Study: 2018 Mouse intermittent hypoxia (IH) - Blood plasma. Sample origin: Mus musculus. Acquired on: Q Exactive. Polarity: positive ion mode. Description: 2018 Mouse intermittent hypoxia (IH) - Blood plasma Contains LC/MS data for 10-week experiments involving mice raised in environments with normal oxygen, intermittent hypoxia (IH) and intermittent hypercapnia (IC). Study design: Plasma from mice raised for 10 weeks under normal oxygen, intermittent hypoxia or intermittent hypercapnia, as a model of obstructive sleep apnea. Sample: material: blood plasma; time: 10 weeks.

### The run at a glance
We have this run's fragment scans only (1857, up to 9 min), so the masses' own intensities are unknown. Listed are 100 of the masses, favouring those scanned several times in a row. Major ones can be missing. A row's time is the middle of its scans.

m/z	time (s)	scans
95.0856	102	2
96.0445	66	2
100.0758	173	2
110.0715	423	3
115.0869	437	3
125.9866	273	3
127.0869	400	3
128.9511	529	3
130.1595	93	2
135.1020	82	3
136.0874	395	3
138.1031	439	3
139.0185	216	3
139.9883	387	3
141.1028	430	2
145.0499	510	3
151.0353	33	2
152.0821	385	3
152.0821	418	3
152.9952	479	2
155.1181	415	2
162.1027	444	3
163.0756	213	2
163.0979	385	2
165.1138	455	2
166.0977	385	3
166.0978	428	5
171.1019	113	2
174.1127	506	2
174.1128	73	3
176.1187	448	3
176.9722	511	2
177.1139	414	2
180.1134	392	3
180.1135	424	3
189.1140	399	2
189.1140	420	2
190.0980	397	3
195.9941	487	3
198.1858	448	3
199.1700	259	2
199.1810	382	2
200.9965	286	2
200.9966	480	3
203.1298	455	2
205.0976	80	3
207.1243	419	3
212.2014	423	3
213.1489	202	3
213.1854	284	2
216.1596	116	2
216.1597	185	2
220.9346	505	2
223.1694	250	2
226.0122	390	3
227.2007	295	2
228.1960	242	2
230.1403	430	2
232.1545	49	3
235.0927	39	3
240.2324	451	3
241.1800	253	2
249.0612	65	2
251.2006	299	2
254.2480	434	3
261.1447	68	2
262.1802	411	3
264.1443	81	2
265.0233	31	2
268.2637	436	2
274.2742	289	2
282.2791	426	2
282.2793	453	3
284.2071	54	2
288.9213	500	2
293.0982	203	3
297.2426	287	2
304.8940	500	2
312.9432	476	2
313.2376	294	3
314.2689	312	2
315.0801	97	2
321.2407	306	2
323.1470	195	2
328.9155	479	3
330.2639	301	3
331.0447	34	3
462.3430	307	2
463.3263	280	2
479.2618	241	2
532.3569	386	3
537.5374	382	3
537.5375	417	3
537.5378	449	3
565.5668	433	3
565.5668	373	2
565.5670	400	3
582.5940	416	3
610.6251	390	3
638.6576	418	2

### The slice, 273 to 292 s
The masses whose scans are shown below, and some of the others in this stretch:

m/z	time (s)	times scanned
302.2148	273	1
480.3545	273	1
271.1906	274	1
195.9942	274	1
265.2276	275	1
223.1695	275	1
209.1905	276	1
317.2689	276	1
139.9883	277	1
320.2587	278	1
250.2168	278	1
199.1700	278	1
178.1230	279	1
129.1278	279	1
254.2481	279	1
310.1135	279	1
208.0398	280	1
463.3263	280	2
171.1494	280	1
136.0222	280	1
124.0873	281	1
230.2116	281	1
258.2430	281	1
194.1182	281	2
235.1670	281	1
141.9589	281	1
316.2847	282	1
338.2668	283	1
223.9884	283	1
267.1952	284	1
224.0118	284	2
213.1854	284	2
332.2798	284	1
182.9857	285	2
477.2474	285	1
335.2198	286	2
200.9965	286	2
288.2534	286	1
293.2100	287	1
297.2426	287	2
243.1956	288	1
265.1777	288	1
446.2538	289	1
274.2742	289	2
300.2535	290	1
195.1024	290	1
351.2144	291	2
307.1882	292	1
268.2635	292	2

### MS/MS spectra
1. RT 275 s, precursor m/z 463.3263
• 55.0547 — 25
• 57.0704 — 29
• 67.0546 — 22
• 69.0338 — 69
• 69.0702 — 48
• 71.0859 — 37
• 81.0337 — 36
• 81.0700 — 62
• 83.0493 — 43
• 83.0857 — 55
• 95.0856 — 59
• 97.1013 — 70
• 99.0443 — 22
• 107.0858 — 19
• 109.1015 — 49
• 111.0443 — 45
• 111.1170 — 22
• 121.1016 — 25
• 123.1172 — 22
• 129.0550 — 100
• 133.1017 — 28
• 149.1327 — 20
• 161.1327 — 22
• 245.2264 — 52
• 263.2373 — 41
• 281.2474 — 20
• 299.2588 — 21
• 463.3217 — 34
Ion C24H47O8+, likely [M+H]+ of C24H46O8; structure open. Class: Fatty Acyls.
Assigned peaks: 55.0547 = C4H7+; 57.0704 = C4H9+; 67.0546 = C5H7+; 69.0338 = C4H5O+; 69.0702 = C5H9+; 71.0859 = C5H11+; 81.0337 = C5H5O+; 81.0700 = C6H9+; 83.0493 = C5H7O+; 83.0857 = C6H11+; 95.0856 = C7H11+; 97.1013 = C7H13+; 99.0443 = C5H7O2+; 107.0858 = C8H11+; 109.1015 = C8H13+; 111.0443 = C6H7O2+; 111.1170 = C8H15+; 121.1016 = C9H13+; 123.1172 = C9H15+; 129.0550 = C6H9O3+; 133.1017 = C10H13+; 149.1327 = C11H17+; 161.1327 = C12H17+; 245.2264 = C18H29+; 281.2474 = C18H33O2+ loss of C6H14O6; 299.2588 = C18H35O3+ loss of C6H12O5
Ranked candidates for C24H46O8 [M+H]+: 9% CCCCCCCCC1OC1CCCCCCCC(=O)OCC(O)C(O)C(O)C(O)CO; 7% CCCCCCCCC(O)C(O)CCCCCCCC(=O)OCC(O)C1OCC(O)C1O (in silico); 84% something else

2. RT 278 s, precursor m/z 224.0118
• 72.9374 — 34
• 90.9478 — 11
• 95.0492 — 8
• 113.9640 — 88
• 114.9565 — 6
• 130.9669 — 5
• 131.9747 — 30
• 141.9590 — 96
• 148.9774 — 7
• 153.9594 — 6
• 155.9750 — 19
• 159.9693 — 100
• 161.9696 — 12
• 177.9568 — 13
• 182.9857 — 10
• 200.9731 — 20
Reads as inorganic or metal-containing ion.

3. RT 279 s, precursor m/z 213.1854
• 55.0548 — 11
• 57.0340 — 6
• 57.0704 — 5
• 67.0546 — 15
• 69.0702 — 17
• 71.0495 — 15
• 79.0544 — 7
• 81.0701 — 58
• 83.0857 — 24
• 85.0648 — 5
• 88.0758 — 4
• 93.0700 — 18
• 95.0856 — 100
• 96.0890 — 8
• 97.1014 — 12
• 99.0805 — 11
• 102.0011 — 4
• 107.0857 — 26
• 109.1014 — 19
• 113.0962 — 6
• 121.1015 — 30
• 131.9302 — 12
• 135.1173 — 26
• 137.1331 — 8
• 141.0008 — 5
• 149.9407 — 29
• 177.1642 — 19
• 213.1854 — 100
Ion C13H25O2+, likely [M+H]+ of C13H24O2; structure open.
Assigned peaks: 55.0548 = C4H7+ loss of C9H18O2; 57.0340 = C3H5O+ loss of C10H20O; 57.0704 = C4H9+ loss of C9H16O2; 67.0546 = C5H7+ loss of C8H18O2; 69.0702 = C5H9+ loss of C8H16O2; 71.0495 = C4H7O+ loss of C9H18O; 79.0544 = C6H7+; 81.0701 = C6H9+ loss of C7H16O2; 83.0857 = C6H11+ loss of C7H14O2; 85.0648 = C5H9O+ loss of C8H16O; 93.0700 = C7H9+; 95.0856 = C7H11+ loss of C6H14O2; 97.1014 = C7H13+ loss of C6H12O2; 99.0805 = C6H11O+ loss of C7H14O; 107.0857 = C8H11+; 109.1014 = C8H13+ loss of C5H12O2; 113.0962 = C7H13O+ loss of C6H12O; 135.1173 = C10H15+; 137.1331 = C10H17+ loss of C3H8O2; 177.1642 = C13H21+ loss of 2 H2O; 213.1854 = C13H25O2+ precursor

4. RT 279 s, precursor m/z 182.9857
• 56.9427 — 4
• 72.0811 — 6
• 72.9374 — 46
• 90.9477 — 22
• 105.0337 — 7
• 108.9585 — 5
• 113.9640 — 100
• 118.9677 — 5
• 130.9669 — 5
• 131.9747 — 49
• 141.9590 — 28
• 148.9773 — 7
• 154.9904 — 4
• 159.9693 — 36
Reads as inorganic or metal-containing ion.

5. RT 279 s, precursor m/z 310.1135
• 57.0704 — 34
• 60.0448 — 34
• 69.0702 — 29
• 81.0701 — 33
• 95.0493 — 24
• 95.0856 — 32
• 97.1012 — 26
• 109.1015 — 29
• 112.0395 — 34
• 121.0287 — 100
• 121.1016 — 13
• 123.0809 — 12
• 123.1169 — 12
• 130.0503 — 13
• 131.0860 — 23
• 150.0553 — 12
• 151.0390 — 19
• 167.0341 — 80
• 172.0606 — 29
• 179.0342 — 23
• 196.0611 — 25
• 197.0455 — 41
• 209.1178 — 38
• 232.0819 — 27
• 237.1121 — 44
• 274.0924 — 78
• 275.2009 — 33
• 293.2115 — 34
Ion C11H20NO9+, likely [M+H]+ of C11H19NO9; structure open.
Assigned peaks: 57.0704 = C4H9+; 60.0448 = C2H6NO+; 69.0702 = C5H9+; 81.0701 = C6H9+; 95.0493 = C6H7O+; 95.0856 = C7H11+; 97.1012 = C7H13+; 109.1015 = C8H13+; 112.0395 = C5H6NO2+ loss of C6H14O7; 121.0287 = C7H5O2+; 121.1016 = C9H13+ loss of C2H7NO9; 123.0809 = C8H11O+ loss of C3H9NO8; 123.1169 = C9H15+ loss of C2H5NO9; 130.0503 = C5H8NO3+ loss of C6H12O6; 131.0860 = C10H11+; 150.0553 = C8H8NO2+; 151.0390 = C8H7O3+; 167.0341 = C8H7O4+; 172.0606 = C7H10NO4+ loss of C4H10O5; 179.0342 = C9H7O4+; 196.0611 = C9H10NO4+; 197.0455 = C9H9O5+; 232.0819 = C9H14NO6+ loss of C2H6O3; 274.0924 = C11H16NO7+ loss of 2 H2O
Ranked candidates for C11H19NO9 [M+H]+: 9% N-acetylneuraminate, CC(=O)NC1C(O)CC(O)(C(=O)O)OC1C(O)C(O)CO; 5% Aceneuramic acid, CC(=O)NC(C(O)CC(=O)C(=O)O)C(O)C(O)C(O)CO; 4% CC(=O)NC1C(O)CC2(OC1C(O)C(O)CO)OC2(O)O; 82% something else

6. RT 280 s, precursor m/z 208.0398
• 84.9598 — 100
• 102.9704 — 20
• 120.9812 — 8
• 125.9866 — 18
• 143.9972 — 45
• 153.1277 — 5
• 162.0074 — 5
Probably not a sample metabolite as such: calcium adduct ion, CaC7H10N3O2+.

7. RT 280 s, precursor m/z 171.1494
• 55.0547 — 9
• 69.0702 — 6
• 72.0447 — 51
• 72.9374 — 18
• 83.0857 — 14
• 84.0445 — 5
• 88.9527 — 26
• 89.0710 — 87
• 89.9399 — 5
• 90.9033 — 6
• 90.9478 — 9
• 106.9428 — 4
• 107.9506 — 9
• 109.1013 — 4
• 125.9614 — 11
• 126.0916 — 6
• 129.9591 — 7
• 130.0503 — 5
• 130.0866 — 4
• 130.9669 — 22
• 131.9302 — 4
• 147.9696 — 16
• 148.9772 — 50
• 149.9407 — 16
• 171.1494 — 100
Ion formula C9H19N2O+; adduct and structure open.

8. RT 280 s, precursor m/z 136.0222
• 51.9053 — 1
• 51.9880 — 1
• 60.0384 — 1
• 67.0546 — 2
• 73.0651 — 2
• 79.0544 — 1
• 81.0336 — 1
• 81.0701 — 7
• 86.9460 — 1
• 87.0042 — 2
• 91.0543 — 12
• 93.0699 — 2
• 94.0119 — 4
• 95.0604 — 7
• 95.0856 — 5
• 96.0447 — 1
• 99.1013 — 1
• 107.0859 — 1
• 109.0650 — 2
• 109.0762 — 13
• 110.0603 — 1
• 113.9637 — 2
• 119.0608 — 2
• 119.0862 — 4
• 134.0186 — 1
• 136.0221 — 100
Neutral losses: C2H2O to 94.0119.

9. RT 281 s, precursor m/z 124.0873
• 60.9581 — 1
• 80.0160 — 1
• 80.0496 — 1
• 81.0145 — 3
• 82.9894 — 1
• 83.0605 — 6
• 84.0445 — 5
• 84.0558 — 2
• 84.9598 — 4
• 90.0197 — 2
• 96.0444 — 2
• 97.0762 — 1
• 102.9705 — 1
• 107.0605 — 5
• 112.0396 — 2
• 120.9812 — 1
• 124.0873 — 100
Ion formula C6H10N3+; adduct and structure open.

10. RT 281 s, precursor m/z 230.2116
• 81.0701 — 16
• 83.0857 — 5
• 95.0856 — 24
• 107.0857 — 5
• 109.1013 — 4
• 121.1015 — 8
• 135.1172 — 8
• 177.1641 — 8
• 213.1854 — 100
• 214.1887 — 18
Comes out with scan 3, and the two masses fit one molecule, C13H24O2, as [M+H]+ there and [M+NH4]+ here. The ion is then C13H28NO2+.
Assigned peaks: 81.0701 = C6H9+; 83.0857 = C6H11+ loss of C7H17NO2; 95.0856 = C7H11+; 107.0857 = C8H11+; 109.1013 = C8H13+; 121.1015 = C9H13+; 135.1172 = C10H15+; 177.1641 = C13H21+ loss of 2 H2O + NH3; 213.1854 = C13H25O2+ loss of NH3
Ranked candidates for C13H24O2 [M+NH4]+: 8% 11-methyldodecane-2,10-dione, CC(=O)CCCCCCCC(=O)C(C)C; 5% tridecane-2,12-dione, CC(=O)CCCCCCCCCC(C)=O; 87% something else

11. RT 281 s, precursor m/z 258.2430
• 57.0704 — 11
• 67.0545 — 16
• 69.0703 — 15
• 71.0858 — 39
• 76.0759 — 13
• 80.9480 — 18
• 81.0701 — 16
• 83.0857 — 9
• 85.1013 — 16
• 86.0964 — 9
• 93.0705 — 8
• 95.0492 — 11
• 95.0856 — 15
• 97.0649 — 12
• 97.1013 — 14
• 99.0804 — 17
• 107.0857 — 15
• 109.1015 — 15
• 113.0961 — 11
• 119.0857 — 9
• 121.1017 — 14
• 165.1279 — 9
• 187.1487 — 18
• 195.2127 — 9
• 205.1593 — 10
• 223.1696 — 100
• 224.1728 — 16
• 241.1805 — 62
Ion C15H32NO2+, likely [M+NH4]+ of C15H28O2; structure open.
Assigned peaks: 57.0704 = C4H9+; 67.0545 = C5H7+; 69.0703 = C5H9+ loss of C10H23NO2; 71.0858 = C5H11+ loss of C10H21NO2; 81.0701 = C6H9+; 83.0857 = C6H11+ loss of C9H21NO2; 85.1013 = C6H13+ loss of C9H19NO2; 93.0705 = C7H9+; 95.0492 = C6H7O+; 95.0856 = C7H11+; 97.0649 = C6H9O+; 97.1013 = C7H13+ loss of C8H19NO2; 99.0804 = C6H11O+ loss of C9H21NO; 107.0857 = C8H11+; 109.1015 = C8H13+; 113.0961 = C7H13O+ loss of C8H19NO; 119.0857 = C9H11+; 121.1017 = C9H13+

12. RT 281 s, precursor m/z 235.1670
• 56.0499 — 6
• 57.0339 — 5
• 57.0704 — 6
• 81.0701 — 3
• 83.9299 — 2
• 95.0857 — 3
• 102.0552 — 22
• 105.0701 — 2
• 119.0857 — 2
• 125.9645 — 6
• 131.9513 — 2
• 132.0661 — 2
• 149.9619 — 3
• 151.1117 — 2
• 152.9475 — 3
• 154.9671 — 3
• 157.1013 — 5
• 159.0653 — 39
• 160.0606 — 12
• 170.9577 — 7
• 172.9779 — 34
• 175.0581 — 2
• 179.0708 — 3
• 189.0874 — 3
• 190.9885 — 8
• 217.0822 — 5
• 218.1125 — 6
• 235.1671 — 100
Elutes with scan 3, and the two masses fit one molecule, C13H24O2, as [M+H]+ there and [M+Na]+ here. The ion is then C13H24NaO2+.

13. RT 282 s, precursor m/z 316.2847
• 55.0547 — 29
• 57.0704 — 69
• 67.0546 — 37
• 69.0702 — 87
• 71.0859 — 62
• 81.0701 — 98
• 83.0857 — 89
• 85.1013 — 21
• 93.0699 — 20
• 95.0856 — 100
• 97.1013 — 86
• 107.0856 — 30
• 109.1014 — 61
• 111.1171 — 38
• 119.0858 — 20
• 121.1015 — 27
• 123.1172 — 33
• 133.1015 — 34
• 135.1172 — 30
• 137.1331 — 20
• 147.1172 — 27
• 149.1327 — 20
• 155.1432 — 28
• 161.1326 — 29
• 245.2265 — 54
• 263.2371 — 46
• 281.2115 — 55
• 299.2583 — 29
Ion formula C18H38NO3+; adduct and structure open.
Assigned peaks: 55.0547 = C4H7+; 57.0704 = C4H9+; 67.0546 = C5H7+; 69.0702 = C5H9+; 71.0859 = C5H11+; 81.0701 = C6H9+; 83.0857 = C6H11+; 85.1013 = C6H13+; 93.0699 = C7H9+; 95.0856 = C7H11+; 97.1013 = C7H13+; 107.0856 = C8H11+; 109.1014 = C8H13+; 111.1171 = C8H15+; 119.0858 = C9H11+; 121.1015 = C9H13+; 123.1172 = C9H15+; 133.1015 = C10H13+; 135.1172 = C10H15+; 137.1331 = C10H17+; 147.1172 = C11H15+; 149.1327 = C11H17+; 155.1432 = C10H19O+ loss of C8H19NO2; 161.1326 = C12H17+; 245.2265 = C18H29+; 263.2371 = C18H31O+ loss of 2 H2O + NH3; 299.2583 = C18H35O3+ loss of NH3

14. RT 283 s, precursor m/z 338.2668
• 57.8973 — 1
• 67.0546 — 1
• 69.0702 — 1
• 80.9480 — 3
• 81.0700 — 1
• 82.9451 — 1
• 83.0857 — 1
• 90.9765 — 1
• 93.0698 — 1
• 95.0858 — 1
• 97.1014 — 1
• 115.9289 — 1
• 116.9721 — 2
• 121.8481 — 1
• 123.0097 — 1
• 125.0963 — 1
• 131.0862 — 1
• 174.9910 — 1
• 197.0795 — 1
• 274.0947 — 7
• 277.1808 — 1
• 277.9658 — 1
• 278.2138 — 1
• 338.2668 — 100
Ion formula C18H37NNaO3+; adduct and structure open. This ion alone may not settle the call.

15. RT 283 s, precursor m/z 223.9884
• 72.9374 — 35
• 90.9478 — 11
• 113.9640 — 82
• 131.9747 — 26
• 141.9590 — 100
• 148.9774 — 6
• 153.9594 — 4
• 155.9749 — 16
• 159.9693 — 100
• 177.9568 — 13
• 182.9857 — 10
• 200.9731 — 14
Reads as inorganic or metal-containing ion.

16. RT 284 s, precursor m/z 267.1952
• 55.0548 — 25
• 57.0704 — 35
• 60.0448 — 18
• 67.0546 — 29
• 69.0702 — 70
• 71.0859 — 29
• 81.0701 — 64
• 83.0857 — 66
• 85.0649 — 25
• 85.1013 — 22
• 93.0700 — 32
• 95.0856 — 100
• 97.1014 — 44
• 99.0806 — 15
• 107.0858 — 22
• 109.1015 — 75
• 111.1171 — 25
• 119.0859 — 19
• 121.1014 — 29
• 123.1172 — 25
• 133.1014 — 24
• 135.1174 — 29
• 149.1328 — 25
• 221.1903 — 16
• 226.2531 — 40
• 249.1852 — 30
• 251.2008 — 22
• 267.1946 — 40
Ion formula C16H27O3+; adduct and structure open.
Assigned peaks: 55.0548 = C4H7+; 57.0704 = C4H9+; 67.0546 = C5H7+; 69.0702 = C5H9+ loss of C11H18O3; 71.0859 = C5H11+ loss of C11H16O3; 81.0701 = C6H9+ loss of C10H18O3; 83.0857 = C6H11+ loss of C10H16O3; 85.0649 = C5H9O+ loss of C11H18O2; 85.1013 = C6H13+ loss of C10H14O3; 93.0700 = C7H9+ loss of C9H18O3; 95.0856 = C7H11+ loss of C9H16O3; 97.1014 = C7H13+ loss of C9H14O3; 99.0806 = C6H11O+ loss of C10H16O2; 107.0858 = C8H11+ loss of C8H16O3; 109.1015 = C8H13+ loss of C8H14O3; 111.1171 = C8H15+ loss of C8H12O3; 119.0859 = C9H11+ loss of C7H16O3; 121.1014 = C9H13+ loss of C7H14O3; 123.1172 = C9H15+ loss of C7H12O3; 133.1014 = C10H13+ loss of C6H14O3; 135.1174 = C10H15+ loss of C6H12O3; 149.1328 = C11H17+ loss of C5H10O3; 221.1903 = C15H25O+ loss of CH2O2; 249.1852 = C16H25O2+ loss of H2O; 267.1946 = C16H27O3+ precursor

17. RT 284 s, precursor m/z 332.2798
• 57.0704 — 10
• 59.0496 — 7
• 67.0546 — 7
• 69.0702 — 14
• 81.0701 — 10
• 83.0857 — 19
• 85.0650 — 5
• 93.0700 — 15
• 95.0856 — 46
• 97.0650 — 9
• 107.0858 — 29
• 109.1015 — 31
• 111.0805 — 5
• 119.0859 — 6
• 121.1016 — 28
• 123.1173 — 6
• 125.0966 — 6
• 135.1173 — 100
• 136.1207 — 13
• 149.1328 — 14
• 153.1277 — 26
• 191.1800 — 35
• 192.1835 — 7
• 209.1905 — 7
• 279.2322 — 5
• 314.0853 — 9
Ion C18H38NO4+, likely [M+NH4]+ of C18H34O4; structure open.
Assigned peaks: 57.0704 = C4H9+; 59.0496 = C3H7O+; 67.0546 = C5H7+; 69.0702 = C5H9+; 81.0701 = C6H9+; 83.0857 = C6H11+; 85.0650 = C5H9O+; 93.0700 = C7H9+; 95.0856 = C7H11+; 97.0650 = C6H9O+; 107.0858 = C8H11+; 109.1015 = C8H13+; 111.0805 = C7H11O+; 119.0859 = C9H11+; 121.1016 = C9H13+; 123.1173 = C9H15+; 125.0966 = C8H13O+; 135.1173 = C10H15+; 149.1328 = C11H17+; 153.1277 = C10H17O+; 279.2322 = C18H31O2+ loss of 2 H2O + NH3
Ranked candidates for C18H34O4 [M+NH4]+: 29% CC(C)CC(C)(C#CC(C)(CC(C)C)OCCO)OCCO; 71% something else

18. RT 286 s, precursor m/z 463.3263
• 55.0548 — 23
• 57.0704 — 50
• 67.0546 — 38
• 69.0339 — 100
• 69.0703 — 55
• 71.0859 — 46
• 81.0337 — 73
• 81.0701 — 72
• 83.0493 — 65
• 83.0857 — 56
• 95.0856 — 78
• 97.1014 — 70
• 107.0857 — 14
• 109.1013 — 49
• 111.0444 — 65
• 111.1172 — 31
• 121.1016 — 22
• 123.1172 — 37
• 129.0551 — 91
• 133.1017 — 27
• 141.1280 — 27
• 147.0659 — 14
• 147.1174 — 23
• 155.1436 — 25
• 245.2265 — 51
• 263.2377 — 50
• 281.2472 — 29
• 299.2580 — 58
Ion C24H47O8+, likely [M+H]+ of C24H46O8; structure open.
Assigned peaks: 55.0548 = C4H7+; 57.0704 = C4H9+; 67.0546 = C5H7+; 69.0339 = C4H5O+; 69.0703 = C5H9+; 71.0859 = C5H11+; 81.0337 = C5H5O+; 81.0701 = C6H9+; 83.0493 = C5H7O+; 83.0857 = C6H11+; 95.0856 = C7H11+; 97.1014 = C7H13+; 107.0857 = C8H11+; 109.1013 = C8H13+; 111.0444 = C6H7O2+; 111.1172 = C8H15+; 121.1016 = C9H13+; 123.1172 = C9H15+; 129.0551 = C6H9O3+; 133.1017 = C10H13+; 141.1280 = C9H17O+; 147.0659 = C6H11O4+; 147.1174 = C11H15+; 155.1436 = C10H19O+; 245.2265 = C18H29+; 281.2472 = C18H33O2+ loss of C6H14O6; 299.2580 = C18H35O3+ loss of C6H12O5
Ranked candidates for C24H46O8 [M+H]+: 9% CCCCCCCCC1OC1CCCCCCCC(=O)OCC(O)C(O)C(O)C(O)CO; 7% CCCCCCCCC(O)C(O)CCCCCCCC(=O)OCC(O)C1OCC(O)C1O (in silico); 84% something else

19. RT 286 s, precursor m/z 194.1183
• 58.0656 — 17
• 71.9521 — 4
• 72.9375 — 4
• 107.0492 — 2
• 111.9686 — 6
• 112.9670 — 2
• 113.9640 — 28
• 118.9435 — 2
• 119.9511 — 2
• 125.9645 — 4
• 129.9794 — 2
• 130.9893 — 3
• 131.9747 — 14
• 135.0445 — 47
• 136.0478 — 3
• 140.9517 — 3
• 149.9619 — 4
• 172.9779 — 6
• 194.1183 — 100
Tentatively (4-carboxyphenyl)methyl-trimethylazanium, C[N+](C)(C)Cc1ccc(C(=O)O)cc1 (C11H16NO2, [M]+).
Assigned peaks: 58.0656 = C3H8N+ loss of C8H8O2; 107.0492 = C7H7O+ loss of C4H9NO; 135.0445 = C8H7O2+ loss of C3H9N; 194.1183 = C11H16NO2+ precursor
Ranked candidates for C11H16NO2 [M]+: 59% (4-carboxyphenyl)methyl-trimethylazanium, C[N+](C)(C)Cc1ccc(C(=O)O)cc1; 41% something else

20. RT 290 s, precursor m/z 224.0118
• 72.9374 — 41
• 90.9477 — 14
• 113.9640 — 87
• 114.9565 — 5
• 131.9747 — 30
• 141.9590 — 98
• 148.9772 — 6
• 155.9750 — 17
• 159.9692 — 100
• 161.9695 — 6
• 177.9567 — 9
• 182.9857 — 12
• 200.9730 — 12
Reads as inorganic or metal-containing ion.

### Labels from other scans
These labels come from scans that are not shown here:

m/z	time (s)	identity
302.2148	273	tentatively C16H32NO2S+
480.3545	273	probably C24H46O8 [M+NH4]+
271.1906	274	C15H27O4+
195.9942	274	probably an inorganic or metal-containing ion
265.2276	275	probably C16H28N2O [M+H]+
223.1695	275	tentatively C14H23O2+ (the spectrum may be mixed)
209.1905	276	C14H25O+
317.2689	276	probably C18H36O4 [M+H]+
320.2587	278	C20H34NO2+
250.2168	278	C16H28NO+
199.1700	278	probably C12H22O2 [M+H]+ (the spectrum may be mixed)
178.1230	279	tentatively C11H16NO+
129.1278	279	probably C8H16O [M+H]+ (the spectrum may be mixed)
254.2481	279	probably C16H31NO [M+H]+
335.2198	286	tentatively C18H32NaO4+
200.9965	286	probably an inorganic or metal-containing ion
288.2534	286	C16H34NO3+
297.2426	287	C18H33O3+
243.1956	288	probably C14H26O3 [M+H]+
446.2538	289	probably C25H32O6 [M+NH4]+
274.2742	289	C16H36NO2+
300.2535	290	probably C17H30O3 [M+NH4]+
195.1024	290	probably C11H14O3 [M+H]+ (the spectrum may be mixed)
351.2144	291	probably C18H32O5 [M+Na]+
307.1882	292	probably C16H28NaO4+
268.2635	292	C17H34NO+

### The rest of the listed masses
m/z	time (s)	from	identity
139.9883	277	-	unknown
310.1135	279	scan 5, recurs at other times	probably C11H19NO9 [M+H]+ (perhaps background, or a peak's tail)
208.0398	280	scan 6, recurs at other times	probably a calcium adduct ion (perhaps background, or a peak's tail)
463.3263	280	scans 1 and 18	probably C24H46O8 [M+H]+
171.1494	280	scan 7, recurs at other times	probably C9H19N2O+ (perhaps background, or a peak's tail)
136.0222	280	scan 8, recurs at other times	unknown (perhaps background, or a peak's tail)
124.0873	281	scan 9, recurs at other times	probably C6H10N3+ (perhaps background, or a peak's tail)
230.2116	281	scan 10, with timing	probably [M+NH4]+ of the molecule that gives 213.1854 (C13H24O2)
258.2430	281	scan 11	probably C15H28O2 [M+NH4]+
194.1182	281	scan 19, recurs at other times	tentatively (4-carboxyphenyl)methyl-trimethylazanium, C11H16NO2 [M]+, usually a lab contaminant (perhaps background, or a peak's tail)
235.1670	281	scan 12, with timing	probably [M+Na]+ of the molecule that gives 213.1854 (C13H24O2)
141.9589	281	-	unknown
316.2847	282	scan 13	C18H38NO3+
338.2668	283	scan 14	probably C18H37NNaO3+
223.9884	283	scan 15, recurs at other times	probably an inorganic or metal-containing ion (perhaps background, or a peak's tail)
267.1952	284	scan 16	C16H27O3+
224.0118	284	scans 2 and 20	probably an inorganic or metal-containing ion
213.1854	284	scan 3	probably C13H24O2 [M+H]+
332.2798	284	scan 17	probably C18H34O4 [M+NH4]+
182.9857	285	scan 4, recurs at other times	probably an inorganic or metal-containing ion (perhaps background, or a peak's tail)
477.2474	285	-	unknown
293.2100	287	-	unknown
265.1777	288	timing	probably [M+Na]+ of the molecule that gives 243.1956 (C14H26O3)

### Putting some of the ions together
- At 284 s, 3 masses probably come from one molecule, C13H24O2: 213.1854 [M+H]+, 235.1670 [M+Na]+ and 230.2116 [M+NH4]+.
- At 288 s, 2 masses probably come from one molecule, C14H26O3: 243.1956 [M+H]+ and 265.1777 [M+Na]+.